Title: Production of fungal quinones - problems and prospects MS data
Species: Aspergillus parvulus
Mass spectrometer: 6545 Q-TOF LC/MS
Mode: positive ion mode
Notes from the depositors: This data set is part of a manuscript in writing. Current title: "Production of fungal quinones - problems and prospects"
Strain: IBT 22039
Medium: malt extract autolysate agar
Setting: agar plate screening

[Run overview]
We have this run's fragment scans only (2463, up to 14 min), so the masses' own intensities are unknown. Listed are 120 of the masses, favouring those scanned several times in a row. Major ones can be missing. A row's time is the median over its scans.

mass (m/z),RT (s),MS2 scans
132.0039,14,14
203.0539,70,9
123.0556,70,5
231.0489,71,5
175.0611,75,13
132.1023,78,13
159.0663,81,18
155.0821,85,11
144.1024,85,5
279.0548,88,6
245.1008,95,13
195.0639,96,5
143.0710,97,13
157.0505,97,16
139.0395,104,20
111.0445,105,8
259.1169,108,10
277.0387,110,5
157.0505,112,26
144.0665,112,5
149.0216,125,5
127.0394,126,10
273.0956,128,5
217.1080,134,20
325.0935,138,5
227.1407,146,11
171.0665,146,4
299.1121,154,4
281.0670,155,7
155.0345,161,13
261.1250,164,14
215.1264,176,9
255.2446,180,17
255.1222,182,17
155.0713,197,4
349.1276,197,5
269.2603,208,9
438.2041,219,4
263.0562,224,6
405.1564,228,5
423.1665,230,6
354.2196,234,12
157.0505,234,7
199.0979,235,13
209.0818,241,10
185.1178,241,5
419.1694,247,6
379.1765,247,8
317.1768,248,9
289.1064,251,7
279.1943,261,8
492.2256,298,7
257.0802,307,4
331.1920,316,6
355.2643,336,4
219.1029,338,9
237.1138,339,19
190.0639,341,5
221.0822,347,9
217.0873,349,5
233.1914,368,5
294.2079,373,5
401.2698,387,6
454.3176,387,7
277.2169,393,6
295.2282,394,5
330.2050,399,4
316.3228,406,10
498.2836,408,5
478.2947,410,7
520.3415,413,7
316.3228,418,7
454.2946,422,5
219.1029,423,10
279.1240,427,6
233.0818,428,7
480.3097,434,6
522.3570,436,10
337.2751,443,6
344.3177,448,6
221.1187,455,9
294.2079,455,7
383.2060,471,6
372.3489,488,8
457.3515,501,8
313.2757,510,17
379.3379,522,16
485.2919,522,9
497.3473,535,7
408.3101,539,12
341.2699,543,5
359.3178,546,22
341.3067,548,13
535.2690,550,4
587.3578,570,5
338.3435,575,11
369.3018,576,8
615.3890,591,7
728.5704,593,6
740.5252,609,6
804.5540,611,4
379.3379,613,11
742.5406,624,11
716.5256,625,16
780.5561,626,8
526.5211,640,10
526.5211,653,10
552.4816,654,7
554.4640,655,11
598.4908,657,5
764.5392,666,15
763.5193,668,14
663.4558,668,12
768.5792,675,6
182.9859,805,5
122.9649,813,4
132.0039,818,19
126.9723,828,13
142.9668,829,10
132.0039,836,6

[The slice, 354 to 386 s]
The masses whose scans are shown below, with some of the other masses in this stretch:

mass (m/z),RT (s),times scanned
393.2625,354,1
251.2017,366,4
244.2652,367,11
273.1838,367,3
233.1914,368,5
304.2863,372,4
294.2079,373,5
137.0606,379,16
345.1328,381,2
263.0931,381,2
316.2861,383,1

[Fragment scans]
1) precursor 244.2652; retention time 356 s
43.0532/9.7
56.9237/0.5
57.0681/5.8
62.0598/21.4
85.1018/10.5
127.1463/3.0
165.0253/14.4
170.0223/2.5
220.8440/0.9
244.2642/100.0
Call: Fragments with one fitting formula: 62.0598 C2H8NO+, 43.0532 C3H7+.

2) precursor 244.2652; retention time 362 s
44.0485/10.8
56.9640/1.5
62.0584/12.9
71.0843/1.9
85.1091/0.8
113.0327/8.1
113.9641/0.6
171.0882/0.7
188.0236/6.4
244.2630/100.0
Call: C15H34NO+; most likely C15H33NO as [M+H]+. No structure assigned.

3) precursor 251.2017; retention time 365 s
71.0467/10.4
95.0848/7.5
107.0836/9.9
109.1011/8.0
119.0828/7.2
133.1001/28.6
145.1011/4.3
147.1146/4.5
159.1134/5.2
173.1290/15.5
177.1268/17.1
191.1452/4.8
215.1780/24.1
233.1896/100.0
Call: C16H27O2+; most likely C16H26O2 as [M+H]+. No structure assigned.
Peak assignments: 95.0848 = C7H11+ | 109.1011 = C8H13+ | 133.1001 = C10H13+ | 177.1268 = C12H17O+ loss of C4H10O | 215.1780 = C16H23+ loss of 2 H2O | 233.1896 = C16H25O+ loss of H2O

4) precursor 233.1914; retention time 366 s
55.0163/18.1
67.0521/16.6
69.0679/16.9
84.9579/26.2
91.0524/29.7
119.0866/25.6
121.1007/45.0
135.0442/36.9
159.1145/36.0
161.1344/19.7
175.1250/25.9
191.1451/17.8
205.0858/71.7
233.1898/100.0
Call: Best ion formula, uncertain: C16H25O+. This scan alone may not settle the call. Some main peaks are unassigned, so the spectrum may be mixed.

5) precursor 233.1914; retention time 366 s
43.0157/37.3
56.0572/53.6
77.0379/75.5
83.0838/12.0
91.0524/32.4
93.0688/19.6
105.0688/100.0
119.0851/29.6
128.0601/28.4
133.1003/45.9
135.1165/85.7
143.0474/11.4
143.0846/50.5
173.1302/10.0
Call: Ion formula C16H25O+; adduct and structure open.
Ranked candidates for C16H24O [M+H]+: 0.36 1-(2,6,6-Trimethyl-2-cyclohexen-1-yl)-1,6-heptadien-3-one, C=CCCC(=O)C=CC1C(C)=CCCC1(C)C | 0.03 6,6,8-trimethyltetracyclo[8.2.1.02,9.03,8]tridecan-4-one, CC1(C)CC(=O)C2C3C4CCC(C4)C3C2(C)C1 | 0.61 none of these
Peak assignments: 77.0379 = C6H5+ | 93.0688 = C7H9+ | 105.0688 = C8H9+ | 119.0851 = C9H11+ | 133.1003 = C10H13+ | 135.1165 = C10H15+ loss of C6H10O

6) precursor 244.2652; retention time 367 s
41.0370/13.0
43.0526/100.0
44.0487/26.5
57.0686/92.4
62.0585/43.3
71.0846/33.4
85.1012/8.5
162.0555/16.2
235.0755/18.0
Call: Ion formula C15H34NO+; adduct and structure open. This scan alone may not settle the call. Some main peaks are unassigned, so the spectrum may be mixed.

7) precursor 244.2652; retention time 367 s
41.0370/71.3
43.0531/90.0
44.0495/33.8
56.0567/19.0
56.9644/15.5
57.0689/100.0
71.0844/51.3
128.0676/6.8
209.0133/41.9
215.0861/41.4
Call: C15H34NO+; most likely C15H33NO as [M+H]+. No structure assigned.
Ranked candidates for C15H33NO [M+H]+: 0.19 oxido(pentadecyl)azanium, CCCCCCCCCCCCCCC[NH2+][O-] | 0.05 O-pentadecylhydroxylamine, CCCCCCCCCCCCCCCON | 0.76 none of these
Peak assignments: 43.0531 = C3H7+ | 44.0495 = C2H6N+ | 57.0689 = C4H9+ | 71.0844 = C5H11+

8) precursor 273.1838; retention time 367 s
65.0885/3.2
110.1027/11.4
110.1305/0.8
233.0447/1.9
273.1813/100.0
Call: Elutes with scan 3, and together they fit one molecule, C16H26O2, as [M+H]+ there and [M+Na]+ here. That would make the ion C16H26NaO2+.

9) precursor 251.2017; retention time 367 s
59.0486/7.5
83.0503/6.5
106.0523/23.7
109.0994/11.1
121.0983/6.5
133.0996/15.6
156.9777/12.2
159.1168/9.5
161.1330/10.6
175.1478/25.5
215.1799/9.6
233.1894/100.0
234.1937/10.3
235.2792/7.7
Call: C16H27O2+; most likely C16H26O2 as [M+H]+. No structure assigned.
Peak assignments: 59.0486 = C3H7O+ | 133.0996 = C10H13+ | 175.1478 = C13H19+ loss of C3H8O2 | 233.1894 = C16H25O+ loss of H2O

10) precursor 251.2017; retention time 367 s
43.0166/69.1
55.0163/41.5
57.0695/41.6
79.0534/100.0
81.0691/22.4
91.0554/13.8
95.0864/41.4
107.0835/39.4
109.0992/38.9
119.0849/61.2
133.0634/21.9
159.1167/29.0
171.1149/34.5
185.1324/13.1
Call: A weak lead: FA 16:3, C16H26O2, [M+H]+.
Peak assignments: 43.0166 = C2H3O+ | 57.0695 = C4H9+ | 79.0534 = C6H7+ | 81.0691 = C6H9+ | 119.0849 = C9H11+ | 133.0634 = C9H9O+ | 171.1149 = C13H15+

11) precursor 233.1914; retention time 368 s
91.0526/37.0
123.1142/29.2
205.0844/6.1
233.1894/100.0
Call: Ion formula C16H25O+; adduct and structure open. This scan alone may not settle the call.
Ranked candidates for C16H24O [M+H]+: 0.29 1-(2,6,6-Trimethyl-2-cyclohexen-1-yl)-1,6-heptadien-3-one, C=CCCC(=O)C=CC1C(C)=CCCC1(C)C | 0.03 6,6,8-trimethyltetracyclo[8.2.1.02,9.03,8]tridecan-4-one, CC1(C)CC(=O)C2C3C4CCC(C4)C3C2(C)C1 | 0.68 none of these
Peak assignments: 91.0526 = C7H7+ | 233.1894 = precursor

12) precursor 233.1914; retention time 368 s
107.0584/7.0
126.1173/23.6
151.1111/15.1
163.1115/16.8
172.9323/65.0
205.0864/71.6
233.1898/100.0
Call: Best ion formula, uncertain: C16H25O+. This scan alone may not settle the call. Some main peaks are unassigned, so the spectrum may be mixed.

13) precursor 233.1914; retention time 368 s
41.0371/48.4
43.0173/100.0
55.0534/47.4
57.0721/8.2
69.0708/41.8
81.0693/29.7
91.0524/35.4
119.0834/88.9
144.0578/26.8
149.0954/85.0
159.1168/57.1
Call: Best ion formula, uncertain: C16H25O+.

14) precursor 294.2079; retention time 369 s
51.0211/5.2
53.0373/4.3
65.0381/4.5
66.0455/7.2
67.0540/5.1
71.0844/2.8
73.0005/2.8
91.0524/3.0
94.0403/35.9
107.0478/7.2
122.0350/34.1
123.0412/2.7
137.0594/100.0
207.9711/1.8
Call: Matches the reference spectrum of Nonivamide. Formula C17H27NO3, ion [M+H]+, structure CCCCCCCCC(=O)NCc1ccc(O)c(OC)c1. Alternative with the same formula: Nordihydrocapsaicin (COc1cc(CNC(=O)CCCCCC(C)C)ccc1O). (Benzenoids / Phenols).
Peak assignments: 65.0381 = C5H5+ | 71.0844 = C5H11+ | 94.0403 = C6H6O+• | 107.0478 = C7H7O+ | 122.0350 = C7H6O2+• | 137.0594 = C8H9O2+

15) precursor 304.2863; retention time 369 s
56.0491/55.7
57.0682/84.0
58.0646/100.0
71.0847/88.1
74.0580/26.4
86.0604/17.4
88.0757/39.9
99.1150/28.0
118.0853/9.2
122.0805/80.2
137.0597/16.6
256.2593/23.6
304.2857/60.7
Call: Fragments with one fitting formula: 88.0757 C4H10NO+, 86.0604 C4H8NO+, 71.0847 C5H11+, 58.0646 C3H8N+, 56.0491 C3H6N+.

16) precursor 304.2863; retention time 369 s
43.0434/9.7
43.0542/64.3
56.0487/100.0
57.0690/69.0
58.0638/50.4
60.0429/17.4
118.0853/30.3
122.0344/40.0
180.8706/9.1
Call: C17H38NO3+; most likely C17H37NO3 as [M+H]+. No structure assigned.
Ranked candidates for C17H37NO3 [M+H]+: 0.46 3-[2-(2-decoxyethoxy)ethoxy]propan-1-amine, CCCCCCCCCCOCCOCCOCCCN | 0.54 none of these
Peak assignments: 43.0542 = C3H7+ | 56.0487 = C3H6N+ | 57.0690 = C4H9+ | 58.0638 = C3H8N+ | 118.0853 = C5H12NO2+

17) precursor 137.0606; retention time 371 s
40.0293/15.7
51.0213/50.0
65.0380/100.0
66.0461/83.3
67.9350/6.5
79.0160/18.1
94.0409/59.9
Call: Ion formula C8H9O2+; adduct and structure open. May be an in-source fragment.
Peak assignments: 65.0380 = C5H5+ loss of C3H4O2 | 94.0409 = C6H6O+•

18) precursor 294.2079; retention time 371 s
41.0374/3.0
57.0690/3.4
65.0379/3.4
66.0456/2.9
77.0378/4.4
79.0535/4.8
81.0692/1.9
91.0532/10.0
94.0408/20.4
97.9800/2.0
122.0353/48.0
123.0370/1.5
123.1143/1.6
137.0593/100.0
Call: [M+H]+, C17H27NO3, CCCCCCCCC(=O)NCc1ccc(O)c(OC)c1, Nonivamide [level 2] Alternative with the same formula: Nordihydrocapsaicin (COc1cc(CNC(=O)CCCCCC(C)C)ccc1O). Belongs to Benzenoids / Phenols.
Peak assignments: 57.0690 = C4H9+ | 65.0379 = C5H5+ | 77.0378 = C6H5+ | 79.0535 = C6H7+ | 81.0692 = C6H9+ | 91.0532 = C7H7+ | 94.0408 = C6H6O+• | 122.0353 = C7H6O2+• | 137.0593 = C8H9O2+

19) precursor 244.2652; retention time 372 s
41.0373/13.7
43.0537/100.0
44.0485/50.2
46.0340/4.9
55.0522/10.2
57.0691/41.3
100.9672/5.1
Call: C15H34NO+; most likely C15H33NO as [M+H]+. No structure assigned.
Ranked candidates for C15H33NO [M+H]+: 0.45 2-(tridecan-2-ylamino)ethanol, CCCCCCCCCCCC(C)NCCO | 0.05 2-tridecoxyethanamine, CCCCCCCCCCCCCOCCN | 0.50 none of these
Peak assignments: 41.0373 = C3H5+ | 43.0537 = C3H7+ | 44.0485 = C2H6N+ | 57.0691 = C4H9+

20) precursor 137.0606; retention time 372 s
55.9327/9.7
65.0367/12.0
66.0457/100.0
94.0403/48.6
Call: Ion formula C8H9O2+; adduct and structure open. May be an in-source fragment.
Peak assignments: 94.0403 = C6H6O+•

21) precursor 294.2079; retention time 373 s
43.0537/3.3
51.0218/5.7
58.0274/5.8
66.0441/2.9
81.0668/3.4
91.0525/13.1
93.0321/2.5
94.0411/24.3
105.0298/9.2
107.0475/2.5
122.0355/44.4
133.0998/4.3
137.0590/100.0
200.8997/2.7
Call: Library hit: Nonivamide; C17H27NO3; [M+H]+; CCCCCCCCC(=O)NCc1ccc(O)c(OC)c1. Alternative with the same formula: Nordihydrocapsaicin (COc1cc(CNC(=O)CCCCCC(C)C)ccc1O). Class: Benzenoids / Phenols.
Peak assignments: 94.0411 = C6H6O+• | 107.0475 = C7H7O+ | 122.0355 = C7H6O2+• | 137.0590 = C8H9O2+

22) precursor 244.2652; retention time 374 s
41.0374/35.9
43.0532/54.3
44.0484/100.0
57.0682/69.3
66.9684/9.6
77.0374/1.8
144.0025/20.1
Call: C15H34NO+; most likely C15H33NO as [M+H]+. No structure assigned.
Ranked candidates for C15H33NO [M+H]+: 0.45 2-(tridecan-2-ylamino)ethanol, CCCCCCCCCCCC(C)NCCO | 0.05 2-tridecoxyethanamine, CCCCCCCCCCCCCOCCN | 0.50 none of these
Peak assignments: 41.0374 = C3H5+ | 43.0532 = C3H7+ | 44.0484 = C2H6N+

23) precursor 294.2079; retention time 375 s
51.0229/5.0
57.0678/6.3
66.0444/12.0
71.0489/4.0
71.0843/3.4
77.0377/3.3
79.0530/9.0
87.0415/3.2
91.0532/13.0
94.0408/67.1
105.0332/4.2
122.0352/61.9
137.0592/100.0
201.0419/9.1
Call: [M+H]+ of Nonivamide (C17H27NO3); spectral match. CCCCCCCCC(=O)NCc1ccc(O)c(OC)c1. (Benzenoids / Phenols).
Peak assignments: 71.0843 = C5H11+ | 77.0377 = C6H5+ phenyl | 79.0530 = C6H7+ | 91.0532 = C7H7+ benzyl/tropylium | 94.0408 = C6H6O+• | 122.0352 = C7H6O2+• | 137.0592 = C8H9O2+

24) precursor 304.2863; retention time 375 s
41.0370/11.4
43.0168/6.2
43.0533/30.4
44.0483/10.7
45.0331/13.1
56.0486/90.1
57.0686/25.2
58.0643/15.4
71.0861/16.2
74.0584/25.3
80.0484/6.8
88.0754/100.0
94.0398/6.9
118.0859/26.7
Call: Ion formula C17H38NO3+; adduct and structure open. Likely class: Organonitrogen compounds.
Ranked candidates: 0.18 dodecyl-bis(2-hydroxyethyl)-(hydroxymethyl)azanium, CCCCCCCCCCCC[N+](CO)(CCO)CCO as [M]+ | 0.05 N,N-bis(2-hydroxyethyl)tridecan-1-amine oxide, CCCCCCCCCCCCC[N+]([O-])(CCO)CCO as [M+H]+ | 0.04 CCCCCCCCCCCCO[N+](C)(CCO)CCO as [M]+ (in silico) | 0.73 none of these
Peak assignments: 43.0168 = C2H3O+ | 43.0533 = C3H7+ | 44.0483 = C2H6N+ | 45.0331 = C2H5O+ | 56.0486 = C3H6N+ | 57.0686 = C4H9+ | 58.0643 = C3H8N+ | 71.0861 = C5H11+ | 80.0484 = C5H6N+ | 88.0754 = C4H10NO+ | 118.0859 = C5H12NO2+

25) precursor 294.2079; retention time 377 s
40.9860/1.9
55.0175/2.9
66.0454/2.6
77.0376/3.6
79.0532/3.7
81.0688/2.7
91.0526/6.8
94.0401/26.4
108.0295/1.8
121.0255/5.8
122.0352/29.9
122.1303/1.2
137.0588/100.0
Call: Level 2: Nonivamide | C17H27NO3 | [M+H]+ | CCCCCCCCC(=O)NCc1ccc(O)c(OC)c1 The spectrum does not separate it from Nordihydrocapsaicin (COc1cc(CNC(=O)CCCCCC(C)C)ccc1O). Belongs to Benzenoids / Phenols.
Peak assignments: 77.0376 = C6H5+ | 79.0532 = C6H7+ | 81.0688 = C6H9+ | 94.0401 = C6H6O+• | 122.0352 = C7H6O2+• | 137.0588 = C8H9O2+

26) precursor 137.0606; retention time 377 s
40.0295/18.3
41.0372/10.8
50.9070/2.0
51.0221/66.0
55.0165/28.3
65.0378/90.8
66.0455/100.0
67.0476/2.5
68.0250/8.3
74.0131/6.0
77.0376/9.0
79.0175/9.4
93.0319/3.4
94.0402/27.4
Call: Ion formula C8H9O2+; adduct and structure open. May be an in-source fragment.
Peak assignments: 51.0221 = C4H3+ loss of C4H6O2 | 55.0165 = C3H3O+ loss of C5H6O | 65.0378 = C5H5+ loss of C3H4O2 | 77.0376 = C6H5+ loss of C2H4O2 | 79.0175 = C5H3O+ loss of C3H6O | 94.0402 = C6H6O+•

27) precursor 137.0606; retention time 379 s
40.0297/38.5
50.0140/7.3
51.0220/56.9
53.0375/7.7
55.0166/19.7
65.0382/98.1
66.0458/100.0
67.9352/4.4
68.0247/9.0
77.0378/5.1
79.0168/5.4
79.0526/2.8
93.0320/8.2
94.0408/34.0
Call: Ion formula C8H9O2+; adduct and structure open. May be an in-source fragment.
Peak assignments: 51.0220 = C4H3+ loss of C4H6O2 | 53.0375 = C4H5+ loss of C4H4O2 | 55.0166 = C3H3O+ loss of C5H6O | 65.0382 = C5H5+ loss of C3H4O2 | 77.0378 = C6H5+ loss of C2H4O2 | 79.0168 = C5H3O+ loss of C3H6O | 93.0320 = C6H5O+ loss of C2H4O | 94.0408 = C6H6O+•

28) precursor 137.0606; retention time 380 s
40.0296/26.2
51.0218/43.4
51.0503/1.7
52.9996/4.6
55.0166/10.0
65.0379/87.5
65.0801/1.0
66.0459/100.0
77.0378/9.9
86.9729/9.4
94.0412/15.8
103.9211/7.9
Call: Ion formula C8H9O2+; adduct and structure open. May be an in-source fragment.
Peak assignments: 51.0218 = C4H3+ loss of C4H6O2 | 55.0166 = C3H3O+ loss of C5H6O | 65.0379 = C5H5+ loss of C3H4O2 | 77.0378 = C6H5+ loss of C2H4O2 | 94.0412 = C6H6O+•

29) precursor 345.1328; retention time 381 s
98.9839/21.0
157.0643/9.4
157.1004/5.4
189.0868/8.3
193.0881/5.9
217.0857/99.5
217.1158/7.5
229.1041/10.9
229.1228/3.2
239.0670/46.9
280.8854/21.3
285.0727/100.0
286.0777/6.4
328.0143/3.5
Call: Best ion formula, uncertain: C17H22NaO6+.
Peak assignments: 157.0643 = C11H9O+ | 157.1004 = C12H13+ | 189.0868 = C10H14NaO2+ | 229.1041 = C9H18NaO5+ | 239.0670 = C13H12NaO3+ | 285.0727 = C14H14NaO5+ loss of C3H8O

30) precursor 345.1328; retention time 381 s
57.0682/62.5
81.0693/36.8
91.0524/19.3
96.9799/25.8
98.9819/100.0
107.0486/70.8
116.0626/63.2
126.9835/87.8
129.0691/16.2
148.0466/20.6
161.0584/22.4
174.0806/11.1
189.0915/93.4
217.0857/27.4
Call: Best ion formula, uncertain: C17H22NaO6+. This scan alone may not settle the call.

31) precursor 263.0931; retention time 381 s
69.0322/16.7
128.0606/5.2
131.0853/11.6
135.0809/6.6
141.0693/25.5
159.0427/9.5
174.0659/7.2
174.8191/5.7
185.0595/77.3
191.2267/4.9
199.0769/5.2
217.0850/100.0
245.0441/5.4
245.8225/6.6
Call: Ion formula C14H15O5+; adduct and structure open.
Peak assignments: 69.0322 = C4H5O+ | 131.0853 = C10H11+ | 141.0693 = C11H9+ | 159.0427 = C10H7O2+ | 185.0595 = C12H9O2+ loss of C2H6O3 | 217.0850 = C13H13O3+ loss of CH2O2

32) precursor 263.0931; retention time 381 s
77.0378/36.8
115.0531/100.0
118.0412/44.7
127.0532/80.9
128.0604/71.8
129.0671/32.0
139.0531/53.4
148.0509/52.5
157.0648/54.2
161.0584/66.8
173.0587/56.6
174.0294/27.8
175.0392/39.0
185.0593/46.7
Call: C14H15O5+; most likely C14H14O5 as [M+H]+. No structure assigned. Likely class: Coumarins and derivatives.
Peak assignments: 77.0378 = C6H5+ | 115.0531 = C9H7+ | 118.0412 = C8H6O+• | 127.0532 = C10H7+ | 128.0604 = C10H8+• | 139.0531 = C11H7+ | 148.0509 = C9H8O2+• | 161.0584 = C10H9O2+ | 173.0587 = C11H9O2+ loss of C3H6O3 | 174.0294 = C10H6O3+• | 185.0593 = C12H9O2+ loss of C2H6O3

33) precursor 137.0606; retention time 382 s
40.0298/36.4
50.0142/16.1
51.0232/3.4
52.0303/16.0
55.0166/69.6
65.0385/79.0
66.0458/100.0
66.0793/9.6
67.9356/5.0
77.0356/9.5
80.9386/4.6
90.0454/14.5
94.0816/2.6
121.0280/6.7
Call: Ion formula C8H9O2+; adduct and structure open.
Peak assignments: 50.0142 = C4H2+• | 55.0166 = C3H3O+ loss of C5H6O | 65.0385 = C5H5+ loss of C3H4O2 | 90.0454 = C7H6+• | 121.0280 = C7H5O2+ loss of CH4

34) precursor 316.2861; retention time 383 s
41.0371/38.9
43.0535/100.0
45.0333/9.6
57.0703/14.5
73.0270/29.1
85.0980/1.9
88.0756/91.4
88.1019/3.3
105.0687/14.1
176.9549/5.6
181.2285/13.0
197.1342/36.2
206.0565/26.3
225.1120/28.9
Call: C18H38NO3+; most likely C18H37NO3 as [M+H]+. No structure assigned.
Peak assignments: 43.0535 = C3H7+ | 45.0333 = C2H5O+ | 57.0703 = C4H9+ | 73.0270 = C3H5O2+ | 88.0756 = C4H10NO+ | 105.0687 = C8H9+

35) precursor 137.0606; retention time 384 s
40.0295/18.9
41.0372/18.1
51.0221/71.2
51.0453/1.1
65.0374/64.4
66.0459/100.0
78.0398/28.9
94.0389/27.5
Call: Ion formula C8H9O2+; adduct and structure open.
Peak assignments: 51.0221 = C4H3+ loss of C4H6O2 | 65.0374 = C5H5+ loss of C3H4O2

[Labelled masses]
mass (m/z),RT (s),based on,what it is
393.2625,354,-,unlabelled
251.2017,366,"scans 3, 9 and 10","tentatively FA 16:3, C16H26O2 [M+H]+"
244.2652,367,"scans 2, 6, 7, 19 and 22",probably C15H33NO [M+H]+
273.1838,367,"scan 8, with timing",probably [M+Na]+ of the molecule that gives 251.2017 (tentatively FA 16:3)
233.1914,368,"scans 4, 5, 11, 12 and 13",tentatively C16H25O+ (the spectrum may be mixed)
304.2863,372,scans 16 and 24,probably C17H37NO3 [M+H]+
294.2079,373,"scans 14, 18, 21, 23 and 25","putatively Nonivamide or an isomer, C17H27NO3 [M+H]+"
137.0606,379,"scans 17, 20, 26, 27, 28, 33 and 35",C8H9O2+
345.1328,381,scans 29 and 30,tentatively C17H22NaO6+
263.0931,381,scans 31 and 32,probably C14H14O5 [M+H]+
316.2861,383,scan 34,probably C18H37NO3 [M+H]+

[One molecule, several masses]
- At 366 s, 2 masses probably come from one molecule, tentatively FA 16:3 (C16H26O2): 251.2017 [M+H]+ and 273.1838 [M+Na]+.